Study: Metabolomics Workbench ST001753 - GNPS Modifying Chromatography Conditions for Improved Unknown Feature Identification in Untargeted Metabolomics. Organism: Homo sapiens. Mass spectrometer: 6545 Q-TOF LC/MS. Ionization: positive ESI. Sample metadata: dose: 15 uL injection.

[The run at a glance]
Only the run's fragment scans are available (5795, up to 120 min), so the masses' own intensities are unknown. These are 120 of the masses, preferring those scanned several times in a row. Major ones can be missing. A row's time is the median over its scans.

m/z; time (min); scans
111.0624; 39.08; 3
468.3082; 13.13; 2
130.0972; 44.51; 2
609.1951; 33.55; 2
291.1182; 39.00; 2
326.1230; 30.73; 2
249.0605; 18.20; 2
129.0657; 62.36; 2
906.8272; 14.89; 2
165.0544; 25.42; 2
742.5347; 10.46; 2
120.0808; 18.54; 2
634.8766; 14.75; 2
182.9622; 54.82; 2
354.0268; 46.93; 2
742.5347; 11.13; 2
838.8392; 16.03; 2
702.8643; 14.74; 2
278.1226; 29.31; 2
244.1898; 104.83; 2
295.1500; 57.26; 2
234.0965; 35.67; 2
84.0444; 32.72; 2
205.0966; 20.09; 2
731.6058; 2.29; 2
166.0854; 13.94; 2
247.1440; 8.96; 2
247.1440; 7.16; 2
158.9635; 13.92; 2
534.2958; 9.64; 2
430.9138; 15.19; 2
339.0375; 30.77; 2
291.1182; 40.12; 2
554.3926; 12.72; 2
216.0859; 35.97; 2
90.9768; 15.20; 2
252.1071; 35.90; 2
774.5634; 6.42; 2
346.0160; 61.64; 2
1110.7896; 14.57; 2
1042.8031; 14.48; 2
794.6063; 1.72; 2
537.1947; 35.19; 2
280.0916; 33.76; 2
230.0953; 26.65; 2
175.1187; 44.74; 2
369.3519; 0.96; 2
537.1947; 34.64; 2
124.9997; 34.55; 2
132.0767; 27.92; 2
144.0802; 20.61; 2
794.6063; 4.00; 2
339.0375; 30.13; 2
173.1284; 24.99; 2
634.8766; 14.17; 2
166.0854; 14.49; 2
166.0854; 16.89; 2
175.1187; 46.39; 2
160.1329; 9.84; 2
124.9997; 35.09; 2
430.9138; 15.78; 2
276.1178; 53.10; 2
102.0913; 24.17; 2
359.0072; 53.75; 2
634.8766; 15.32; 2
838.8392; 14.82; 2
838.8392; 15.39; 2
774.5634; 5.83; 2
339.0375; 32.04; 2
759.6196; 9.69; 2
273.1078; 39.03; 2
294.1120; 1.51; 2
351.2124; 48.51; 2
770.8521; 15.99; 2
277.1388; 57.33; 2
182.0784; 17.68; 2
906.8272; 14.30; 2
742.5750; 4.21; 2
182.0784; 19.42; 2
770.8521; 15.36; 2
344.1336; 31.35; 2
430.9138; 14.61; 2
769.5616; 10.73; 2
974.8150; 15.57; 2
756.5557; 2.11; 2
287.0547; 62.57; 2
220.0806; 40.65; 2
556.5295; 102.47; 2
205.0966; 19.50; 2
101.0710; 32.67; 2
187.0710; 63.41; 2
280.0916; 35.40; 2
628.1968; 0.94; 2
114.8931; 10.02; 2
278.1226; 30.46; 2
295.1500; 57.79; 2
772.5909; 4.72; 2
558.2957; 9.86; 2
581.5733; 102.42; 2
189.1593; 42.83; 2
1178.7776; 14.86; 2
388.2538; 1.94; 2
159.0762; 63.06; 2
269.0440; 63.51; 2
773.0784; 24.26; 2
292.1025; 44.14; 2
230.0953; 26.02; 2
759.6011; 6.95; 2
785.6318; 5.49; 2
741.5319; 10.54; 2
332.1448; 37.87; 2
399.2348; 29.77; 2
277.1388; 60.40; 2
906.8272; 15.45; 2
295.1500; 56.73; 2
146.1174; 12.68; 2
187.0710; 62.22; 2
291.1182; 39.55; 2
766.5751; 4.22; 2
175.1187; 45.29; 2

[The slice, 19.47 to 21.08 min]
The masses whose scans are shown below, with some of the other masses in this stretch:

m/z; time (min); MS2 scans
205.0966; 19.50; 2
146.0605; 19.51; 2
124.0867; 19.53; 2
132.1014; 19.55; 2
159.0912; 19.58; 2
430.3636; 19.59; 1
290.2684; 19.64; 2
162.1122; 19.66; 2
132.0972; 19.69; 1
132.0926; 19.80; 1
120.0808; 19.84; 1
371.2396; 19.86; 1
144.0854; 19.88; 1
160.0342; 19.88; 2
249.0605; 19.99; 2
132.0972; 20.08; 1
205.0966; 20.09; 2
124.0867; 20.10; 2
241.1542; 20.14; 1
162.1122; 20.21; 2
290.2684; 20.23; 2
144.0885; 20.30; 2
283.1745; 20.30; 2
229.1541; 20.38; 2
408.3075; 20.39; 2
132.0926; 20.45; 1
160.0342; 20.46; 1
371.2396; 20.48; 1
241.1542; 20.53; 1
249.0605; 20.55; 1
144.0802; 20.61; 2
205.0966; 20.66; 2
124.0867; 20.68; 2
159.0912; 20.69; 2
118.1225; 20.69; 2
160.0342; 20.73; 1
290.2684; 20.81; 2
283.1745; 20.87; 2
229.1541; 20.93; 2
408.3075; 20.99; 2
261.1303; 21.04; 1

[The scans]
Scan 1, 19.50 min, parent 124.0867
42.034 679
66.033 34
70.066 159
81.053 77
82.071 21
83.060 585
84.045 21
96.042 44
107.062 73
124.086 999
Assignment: Composition C6H10N3+; not identified further.
Assigned peaks:
42.034 = C2H4N+ loss of C4H6N2
66.033 = C4H4N+ loss of C2H6N2
70.066 = C4H8N+ loss of C2H2N2
83.060 = C4H7N2+ loss of C2H3N
124.086 = C6H10N3+ (precursor)

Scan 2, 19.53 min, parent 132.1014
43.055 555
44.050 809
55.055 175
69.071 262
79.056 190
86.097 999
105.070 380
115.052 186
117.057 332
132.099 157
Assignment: [M+H]+ of C6H13NO2; probably Leucine, CC(C)CC(N)C(=O)O or a near isomer. Class: Carboxylic acids and derivatives.
Assigned peaks:
43.055 = C3H7+ loss of C3H7NO2
44.050 = C2H6N+ loss of C4H8O2
55.055 = C4H7+ loss of C2H7NO2
69.071 = C5H9+ loss of CH5NO2
86.097 = C5H12N+ loss of CH2O2

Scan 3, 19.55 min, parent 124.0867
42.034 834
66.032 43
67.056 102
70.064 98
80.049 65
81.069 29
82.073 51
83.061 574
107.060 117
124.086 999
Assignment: Composition C6H10N3+; not identified further.
Assigned peaks:
42.034 = C2H4N+ loss of C4H6N2
70.064 = C4H8N+ loss of C2H2N2
80.049 = C5H6N+ loss of CH4N2
83.061 = C4H7N2+ loss of C2H3N
107.060 = C6H7N2+ loss of NH3
124.086 = C6H10N3+ (precursor)

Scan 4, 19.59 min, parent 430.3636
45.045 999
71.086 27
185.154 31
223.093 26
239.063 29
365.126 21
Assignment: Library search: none. Candidate ion formulas, none certain: C23H48N3O4+ 0.46.

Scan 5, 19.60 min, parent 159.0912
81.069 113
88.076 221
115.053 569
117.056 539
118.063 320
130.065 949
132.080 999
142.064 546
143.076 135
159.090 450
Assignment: Composition C10H11N2+; not identified further.
Assigned peaks:
81.069 = C6H9+ loss of C4H2N2
115.053 = C9H7+ loss of CH4N2
117.056 = C8H7N+•
130.065 = C9H8N+ loss of CH3N
142.064 = C10H8N+ loss of NH3

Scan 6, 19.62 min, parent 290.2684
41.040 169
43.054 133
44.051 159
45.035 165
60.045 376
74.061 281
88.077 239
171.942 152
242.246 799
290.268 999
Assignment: Tentative composition C16H36NO3+.
Assigned peaks:
43.054 = C3H7+
60.045 = C2H6NO+
88.077 = C4H10NO+
242.246 = C15H32NO+ loss of CH4O2
290.268 = C16H36NO3+ (precursor)

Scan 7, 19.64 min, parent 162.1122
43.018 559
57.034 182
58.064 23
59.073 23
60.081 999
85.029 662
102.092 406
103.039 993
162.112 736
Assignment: Composition C7H16NO3+; not identified further. Class: Organonitrogen compounds.
Assigned peaks:
43.018 = C2H3O+
57.034 = C3H5O+
60.081 = C3H10N+
85.029 = C4H5O2+
102.092 = C5H12NO+ loss of C2H4O2
103.039 = C4H7O3+ loss of C3H9N
162.112 = C7H16NO3+ (precursor)

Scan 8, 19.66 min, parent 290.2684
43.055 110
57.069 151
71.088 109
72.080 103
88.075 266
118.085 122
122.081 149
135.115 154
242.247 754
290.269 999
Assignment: Composition C16H36NO3+; not identified further. Class: Organonitrogen compounds.
Assigned peaks:
43.055 = C3H7+
57.069 = C4H9+
72.080 = C4H10N+
88.075 = C4H10NO+
122.081 = C4H12NO3+
242.247 = C15H32NO+ loss of CH4O2
290.269 = C16H36NO3+ (precursor)
Chance of each structure for C16H35NO3 [M+H]+:
N,N-bis(2-hydroxyethyl)dodecan-1-amine oxide, CCCCCCCCCCCC[N+]([O-])(CCO)CCO (0.52)
none of these (0.48)

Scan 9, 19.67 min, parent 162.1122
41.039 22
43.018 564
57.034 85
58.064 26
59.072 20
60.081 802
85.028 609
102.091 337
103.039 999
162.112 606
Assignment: Composition C7H16NO3+; not identified further. Class: Organonitrogen compounds.
Assigned peaks:
43.018 = C2H3O+
57.034 = C3H5O+
60.081 = C3H10N+
85.028 = C4H5O2+
102.091 = C5H12NO+ loss of C2H4O2
103.039 = C4H7O3+ loss of C3H9N
162.112 = C7H16NO3+ (precursor)

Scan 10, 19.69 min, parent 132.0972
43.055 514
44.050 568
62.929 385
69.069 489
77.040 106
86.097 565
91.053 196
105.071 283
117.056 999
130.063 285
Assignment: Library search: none. No formula scored well.

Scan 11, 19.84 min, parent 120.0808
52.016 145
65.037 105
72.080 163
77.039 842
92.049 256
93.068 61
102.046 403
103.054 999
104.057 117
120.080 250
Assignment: Composition C8H10N+; not identified further.
Assigned peaks:
77.039 = C6H5+ loss of C2H5N
92.049 = C6H6N+ loss of C2H4
102.046 = C8H6+•
103.054 = C8H7+ loss of NH3
120.080 = C8H10N+ (precursor)

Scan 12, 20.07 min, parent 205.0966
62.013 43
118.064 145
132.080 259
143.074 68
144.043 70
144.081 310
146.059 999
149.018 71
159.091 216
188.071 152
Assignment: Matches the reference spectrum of Tryptophan. Formula C11H12N2O2, ion [M+H]+, structure NC(Cc1c[nH]c2ccccc12)C(=O)O. Compound class: Organoheterocyclic compounds / Indoles and derivatives.
Assigned peaks:
118.064 = C8H8N+ (piece *c1c[nH]c2ccccc12)
132.080 = C9H10N+ (piece *Cc1c[nH]c2ccccc12)
144.081 = C10H10N+ loss of CH3NO2
159.091 = C10H11N2+ tryptophan immonium
188.071 = C11H10NO2+ loss of NH3

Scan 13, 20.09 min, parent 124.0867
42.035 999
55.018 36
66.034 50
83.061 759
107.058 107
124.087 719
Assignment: Composition C6H10N3+; not identified further.
Assigned peaks:
42.035 = C2H4N+ loss of C4H6N2
66.034 = C4H4N+ loss of C2H6N2
83.061 = C4H7N2+ loss of C2H3N
124.087 = C6H10N3+ (precursor)

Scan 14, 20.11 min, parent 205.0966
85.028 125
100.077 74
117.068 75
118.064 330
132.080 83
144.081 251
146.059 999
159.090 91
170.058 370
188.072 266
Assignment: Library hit: Tryptophan; C11H12N2O2; [M+H]+; NC(Cc1c[nH]c2ccccc12)C(=O)O. Compound class: Indoles and derivatives.
Assigned peaks:
118.064 = C8H8N+ (piece *c1c[nH]c2ccccc12)
132.080 = C9H10N+ (piece *Cc1c[nH]c2ccccc12)
144.081 = C10H10N+ loss of CH3NO2
146.059 = C9H8NO+ loss of C2H5NO
188.072 = C11H10NO2+ loss of NH3

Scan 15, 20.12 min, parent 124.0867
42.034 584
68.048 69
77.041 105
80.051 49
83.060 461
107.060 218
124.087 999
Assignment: Composition C6H10N3+; not identified further.
Assigned peaks:
42.034 = C2H4N+ loss of C4H6N2
83.060 = C4H7N2+ loss of C2H3N
107.060 = C6H7N2+ loss of NH3
124.087 = C6H10N3+ (precursor)

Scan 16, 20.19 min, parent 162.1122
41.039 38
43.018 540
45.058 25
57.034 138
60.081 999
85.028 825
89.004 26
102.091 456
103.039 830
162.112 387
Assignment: Composition C7H16NO3+; not identified further. Class: Organonitrogen compounds.
Assigned peaks:
43.018 = C2H3O+
57.034 = C3H5O+
60.081 = C3H10N+
85.028 = C4H5O2+
102.091 = C5H12NO+ loss of C2H4O2
103.039 = C4H7O3+ loss of C3H9N
162.112 = C7H16NO3+ (precursor)

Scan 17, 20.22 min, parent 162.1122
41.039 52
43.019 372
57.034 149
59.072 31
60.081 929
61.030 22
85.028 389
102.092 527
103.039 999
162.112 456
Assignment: Composition C7H16NO3+; not identified further. Class: Organonitrogen compounds.
Assigned peaks:
41.039 = C3H5+
43.019 = C2H3O+
57.034 = C3H5O+
60.081 = C3H10N+
85.028 = C4H5O2+
102.092 = C5H12NO+ loss of C2H4O2
103.039 = C4H7O3+ loss of C3H9N
162.112 = C7H16NO3+ (precursor)

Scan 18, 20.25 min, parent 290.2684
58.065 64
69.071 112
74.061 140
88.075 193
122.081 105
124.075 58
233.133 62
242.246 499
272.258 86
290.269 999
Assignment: Composition C16H36NO3+; not identified further. Class: Organonitrogen compounds.
Assigned peaks:
58.065 = C3H8N+
69.071 = C5H9+
74.061 = C3H8NO+
88.075 = C4H10NO+
122.081 = C4H12NO3+
272.258 = C16H34NO2+ loss of H2O
290.269 = C16H36NO3+ (precursor)

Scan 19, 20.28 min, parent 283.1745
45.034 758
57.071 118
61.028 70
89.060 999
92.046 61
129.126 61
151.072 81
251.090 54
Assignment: [M+H]+ of C12H26O7; best candidate, uncertain: Hexaethylene glycol, OCCOCCOCCOCCOCCOCCO. Class: Organooxygen compounds.
Assigned peaks:
45.034 = C2H5O+
57.071 = C4H9+
61.028 = C2H5O2+
89.060 = C4H9O2+
Chance of each structure for C12H26O7 [M+H]+:
Hexaethylene glycol, OCCOCCOCCOCCOCCOCCO (0.66)
none of these (0.34)

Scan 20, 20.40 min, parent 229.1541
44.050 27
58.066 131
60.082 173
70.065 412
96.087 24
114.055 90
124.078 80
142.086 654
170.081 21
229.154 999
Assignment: [M]+ of C11H21N2O3, probably Tmap, CC(C(=O)N1CCCC1C(=O)[O-])[N+](C)(C)C. Class: Carboxylic acids and derivatives.
Assigned peaks:
44.050 = C2H6N+
60.082 = C3H10N+ protonated trimethylamine
70.065 = C4H8N+ pyrrolinium (proline/pyrrolidine immonium)
114.055 = C5H8NO2+
142.086 = C7H12NO2+ loss of C4H9NO
229.154 = C11H21N2O3+ (precursor)
Chance of each structure for C11H20N2O3 [M]+:
Tmap, CC(C(=O)N1CCCC1C(=O)[O-])[N+](C)(C)C (0.70)
none of these (0.30)

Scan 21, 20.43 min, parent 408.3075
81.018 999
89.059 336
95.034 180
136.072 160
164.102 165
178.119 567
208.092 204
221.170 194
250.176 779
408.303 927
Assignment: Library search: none. No formula scored well. By mass alone: 89.059 C4H9O2+.

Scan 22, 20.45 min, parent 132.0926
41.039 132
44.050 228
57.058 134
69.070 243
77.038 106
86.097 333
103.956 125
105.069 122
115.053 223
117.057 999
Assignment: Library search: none. No formula scored well. By mass alone: 105.069 C8H9+, 77.038 C6H5+, 69.070 C5H9+.

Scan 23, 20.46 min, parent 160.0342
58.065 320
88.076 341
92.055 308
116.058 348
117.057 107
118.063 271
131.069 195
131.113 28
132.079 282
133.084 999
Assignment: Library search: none. No formula scored well.

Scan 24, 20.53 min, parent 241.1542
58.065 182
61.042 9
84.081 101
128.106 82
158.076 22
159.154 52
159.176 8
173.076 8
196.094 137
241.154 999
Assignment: Composition C12H21N2O3+; not identified further. Class: Carboxylic acids and derivatives.
Assigned peaks:
58.065 = C3H8N+
84.081 = C5H10N+
128.106 = C7H14NO+
241.154 = C12H21N2O3+ (precursor)

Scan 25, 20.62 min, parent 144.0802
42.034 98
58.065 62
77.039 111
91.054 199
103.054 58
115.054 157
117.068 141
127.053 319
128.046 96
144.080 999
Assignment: Composition C10H10N+; not identified further. Possibly formed in the source.

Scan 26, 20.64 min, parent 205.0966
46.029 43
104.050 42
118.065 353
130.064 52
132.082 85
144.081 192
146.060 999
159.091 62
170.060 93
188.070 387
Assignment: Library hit: Tryptophan; C11H12N2O2; [M+H]+; NC(Cc1c[nH]c2ccccc12)C(=O)O. Class: Organoheterocyclic compounds / Indoles and derivatives.
Assigned peaks:
118.065 = C8H8N+ (piece *c1c[nH]c2ccccc12)
130.064 = C9H8N+ indolylmethyl (quinolinium)
144.081 = C10H10N+ loss of CH3NO2
146.060 = C9H8NO+ loss of C2H5NO
159.091 = C10H11N2+ tryptophan immonium
170.060 = C11H8NO+ loss of H2O + NH3
188.070 = C11H10NO2+ loss of NH3

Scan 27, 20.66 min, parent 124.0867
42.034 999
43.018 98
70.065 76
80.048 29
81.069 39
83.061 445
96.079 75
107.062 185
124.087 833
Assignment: Composition C6H10N3+; not identified further.
Assigned peaks:
42.034 = C2H4N+ loss of C4H6N2
70.065 = C4H8N+ loss of C2H2N2
83.061 = C4H7N2+ loss of C2H3N
124.087 = C6H10N3+ (precursor)

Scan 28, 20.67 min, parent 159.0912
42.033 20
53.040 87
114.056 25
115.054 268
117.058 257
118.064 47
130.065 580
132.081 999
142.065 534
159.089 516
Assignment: [M+H]+ of C10H10N2. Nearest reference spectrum 1,5-Naphthalenediamine, Nc1cccc2c(N)cccc12; the fit is partial, so an isomer is as likely. Class: Benzenoids > Naphthalenes.
Assigned peaks:
115.054 = C9H7+ loss of CH4N2
117.058 = C8H7N+•
130.065 = C9H8N+ loss of CH3N
132.081 = C9H10N+ loss of HCN
142.065 = C10H8N+ loss of NH3

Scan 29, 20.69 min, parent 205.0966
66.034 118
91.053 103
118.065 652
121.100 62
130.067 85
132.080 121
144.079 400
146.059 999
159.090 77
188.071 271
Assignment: [M+H]+, C11H12N2O2, NC(Cc1c[nH]c2ccccc12)C(=O)O, Tryptophan [level 2]. Belongs to Indoles and derivatives.
Assigned peaks:
91.053 = C7H7+
118.065 = C8H8N+ (piece *c1c[nH]c2ccccc12)
132.080 = C9H10N+ (piece *Cc1c[nH]c2ccccc12)
146.059 = C9H8NO+ loss of C2H5NO
188.071 = C11H10NO2+ loss of NH3

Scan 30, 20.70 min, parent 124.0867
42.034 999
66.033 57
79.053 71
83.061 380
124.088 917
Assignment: Composition C6H10N3+; not identified further.
Assigned peaks:
42.034 = C2H4N+ loss of C4H6N2
66.033 = C4H4N+ loss of C2H6N2
83.061 = C4H7N2+ loss of C2H3N
124.088 = C6H10N3+ (precursor)

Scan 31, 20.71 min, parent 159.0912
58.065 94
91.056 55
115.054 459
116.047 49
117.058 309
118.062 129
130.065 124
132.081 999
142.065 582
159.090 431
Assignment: Ion C10H11N2+, likely [M+H]+ of C10H10N2; structure open.
Assigned peaks:
115.054 = C9H7+ loss of CH4N2
117.058 = C8H7N+•
130.065 = C9H8N+ loss of CH3N
132.081 = C9H10N+ loss of HCN
142.065 = C10H8N+ loss of NH3
159.090 = C10H11N2+ (precursor)
Chance of each structure for C10H10N2 [M+H]+:
1,2,3,4-tetrahydropyrrolo[2,3-b]indole, c1ccc2c3c([nH]c2c1)NCC3 (0.15)
none of these (0.85)

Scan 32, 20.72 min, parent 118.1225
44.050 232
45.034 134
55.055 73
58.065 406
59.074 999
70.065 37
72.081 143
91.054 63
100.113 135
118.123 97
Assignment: [M+H]+ of C6H15NO, probably N,N-Diethylethanolamine, CCN(CC)CCO. Class: Organonitrogen compounds.
Assigned peaks:
44.050 = C2H6N+ loss of C4H10O
45.034 = C2H5O+ loss of C4H11N
55.055 = C4H7+
58.065 = C3H8N+ loss of C3H8O
72.081 = C4H10N+ loss of C2H6O
100.113 = C6H14N+ loss of H2O
118.123 = C6H16NO+ (precursor)
Chance of each structure for C6H15NO [M+H]+:
N,N-Diethylethanolamine, CCN(CC)CCO (0.79)
none of these (0.21)

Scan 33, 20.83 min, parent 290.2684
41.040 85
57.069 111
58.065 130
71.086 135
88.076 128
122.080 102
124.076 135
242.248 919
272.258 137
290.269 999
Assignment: [M+H]+ of C16H35NO3; a weak lead is N,N-bis(2-hydroxyethyl)dodecan-1-amine oxide, CCCCCCCCCCCC[N+]([O-])(CCO)CCO or something close to it. Class: Organonitrogen compounds.
Assigned peaks:
57.069 = C4H9+
58.065 = C3H8N+
71.086 = C5H11+
88.076 = C4H10NO+
242.248 = C15H32NO+ loss of CH4O2
272.258 = C16H34NO2+ loss of H2O
290.269 = C16H36NO3+ (precursor)

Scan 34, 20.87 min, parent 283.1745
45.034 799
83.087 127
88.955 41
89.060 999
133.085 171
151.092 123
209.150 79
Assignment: [M+H]+ of C12H26O7; best candidate, uncertain: Hexaethylene glycol, OCCOCCOCCOCCOCCOCCO. Class: Organooxygen compounds.
Assigned peaks:
45.034 = C2H5O+
89.060 = C4H9O2+
133.085 = C6H13O3+
Chance of each structure for C12H26O7 [M+H]+:
Hexaethylene glycol, OCCOCCOCCOCCOCCOCCO (0.67)
none of these (0.33)

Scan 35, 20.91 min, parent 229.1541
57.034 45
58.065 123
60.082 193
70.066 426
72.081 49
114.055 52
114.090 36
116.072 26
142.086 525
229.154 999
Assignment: [M]+ of C11H21N2O3; best candidate, uncertain: Tmap, CC(C(=O)N1CCCC1C(=O)[O-])[N+](C)(C)C. Class: Carboxylic acids and derivatives.
Assigned peaks:
57.034 = C3H5O+
58.065 = C3H8N+
60.082 = C3H10N+
70.066 = C4H8N+
72.081 = C4H10N+
114.055 = C5H8NO2+
114.090 = C6H12NO+
142.086 = C7H12NO2+ loss of C4H9NO
229.154 = C11H21N2O3+ (precursor)
Chance of each structure for C11H20N2O3 [M]+:
Tmap, CC(C(=O)N1CCCC1C(=O)[O-])[N+](C)(C)C (0.69)
none of these (0.31)

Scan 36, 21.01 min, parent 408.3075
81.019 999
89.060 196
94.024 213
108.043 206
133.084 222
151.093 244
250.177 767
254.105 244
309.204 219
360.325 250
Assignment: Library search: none. No formula scored well. By mass alone: 89.060 C4H9O2+.

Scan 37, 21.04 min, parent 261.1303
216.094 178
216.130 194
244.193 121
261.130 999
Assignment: Tentative composition C10H22NaO6+. This ion alone may not settle the call.

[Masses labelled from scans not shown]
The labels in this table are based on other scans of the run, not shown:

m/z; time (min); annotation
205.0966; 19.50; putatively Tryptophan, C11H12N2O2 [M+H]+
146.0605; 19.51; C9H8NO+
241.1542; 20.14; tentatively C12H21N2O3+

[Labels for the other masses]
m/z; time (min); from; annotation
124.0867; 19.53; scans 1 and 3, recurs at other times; C6H10N3+ (perhaps background, or a peak's tail)
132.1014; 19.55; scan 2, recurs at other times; likely Leucine or an isomer, C6H13NO2 [M+H]+ (perhaps background, or a peak's tail)
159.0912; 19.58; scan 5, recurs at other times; C10H11N2+ (perhaps background, or a peak's tail)
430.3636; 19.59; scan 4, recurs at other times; not assigned (perhaps background, or a peak's tail)
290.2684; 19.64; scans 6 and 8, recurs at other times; tentatively C16H36NO3+ (perhaps background, or a peak's tail)
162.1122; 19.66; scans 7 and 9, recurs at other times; C7H16NO3+ (perhaps background, or a peak's tail)
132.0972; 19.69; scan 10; not assigned
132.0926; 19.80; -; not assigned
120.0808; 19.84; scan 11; C8H10N+
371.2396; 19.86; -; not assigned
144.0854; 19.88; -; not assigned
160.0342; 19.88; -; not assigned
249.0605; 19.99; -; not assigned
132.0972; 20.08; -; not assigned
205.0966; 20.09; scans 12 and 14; putatively Tryptophan, C11H12N2O2 [M+H]+
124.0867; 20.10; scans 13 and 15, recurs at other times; C6H10N3+ (perhaps background, or a peak's tail)
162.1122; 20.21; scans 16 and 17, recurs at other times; C7H16NO3+ (perhaps background, or a peak's tail)
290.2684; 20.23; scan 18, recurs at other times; C16H36NO3+ (perhaps background, or a peak's tail)
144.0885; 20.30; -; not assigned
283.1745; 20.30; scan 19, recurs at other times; tentatively Hexaethylene glycol, C12H26O7 [M+H]+, usually a lab contaminant (perhaps background, or a peak's tail)
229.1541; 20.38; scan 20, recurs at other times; likely Tmap, C11H21N2O3 [M]+ (perhaps background, or a peak's tail)
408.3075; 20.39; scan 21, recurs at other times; not assigned (perhaps background, or a peak's tail)
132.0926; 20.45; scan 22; not assigned
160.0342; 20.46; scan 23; not assigned
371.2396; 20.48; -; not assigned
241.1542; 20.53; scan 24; C12H21N2O3+
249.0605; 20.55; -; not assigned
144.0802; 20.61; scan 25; probably C10H10N+
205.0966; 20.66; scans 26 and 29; putatively Tryptophan, C11H12N2O2 [M+H]+
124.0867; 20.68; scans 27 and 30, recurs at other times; C6H10N3+ (perhaps background, or a peak's tail)
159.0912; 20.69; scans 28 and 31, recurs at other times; tentatively 1,5-Naphthalenediamine or an isomer, C10H10N2 [M+H]+, usually a lab contaminant (perhaps background, or a peak's tail)
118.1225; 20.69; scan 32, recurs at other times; likely N,N-Diethylethanolamine, C6H15NO [M+H]+, usually a lab contaminant (perhaps background, or a peak's tail)
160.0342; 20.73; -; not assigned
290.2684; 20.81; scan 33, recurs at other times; tentatively N,N-bis(2-hydroxyethyl)dodecan-1-amine oxide or an isomer, C16H35NO3 [M+H]+, usually a lab contaminant (perhaps background, or a peak's tail)
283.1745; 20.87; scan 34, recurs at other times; tentatively Hexaethylene glycol, C12H26O7 [M+H]+, usually a lab contaminant (perhaps background, or a peak's tail)
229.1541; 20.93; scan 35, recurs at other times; tentatively Tmap, C11H21N2O3 [M]+ (perhaps background, or a peak's tail)
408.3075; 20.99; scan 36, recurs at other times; not assigned (perhaps background, or a peak's tail)
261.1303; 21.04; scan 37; tentatively C10H22NaO6+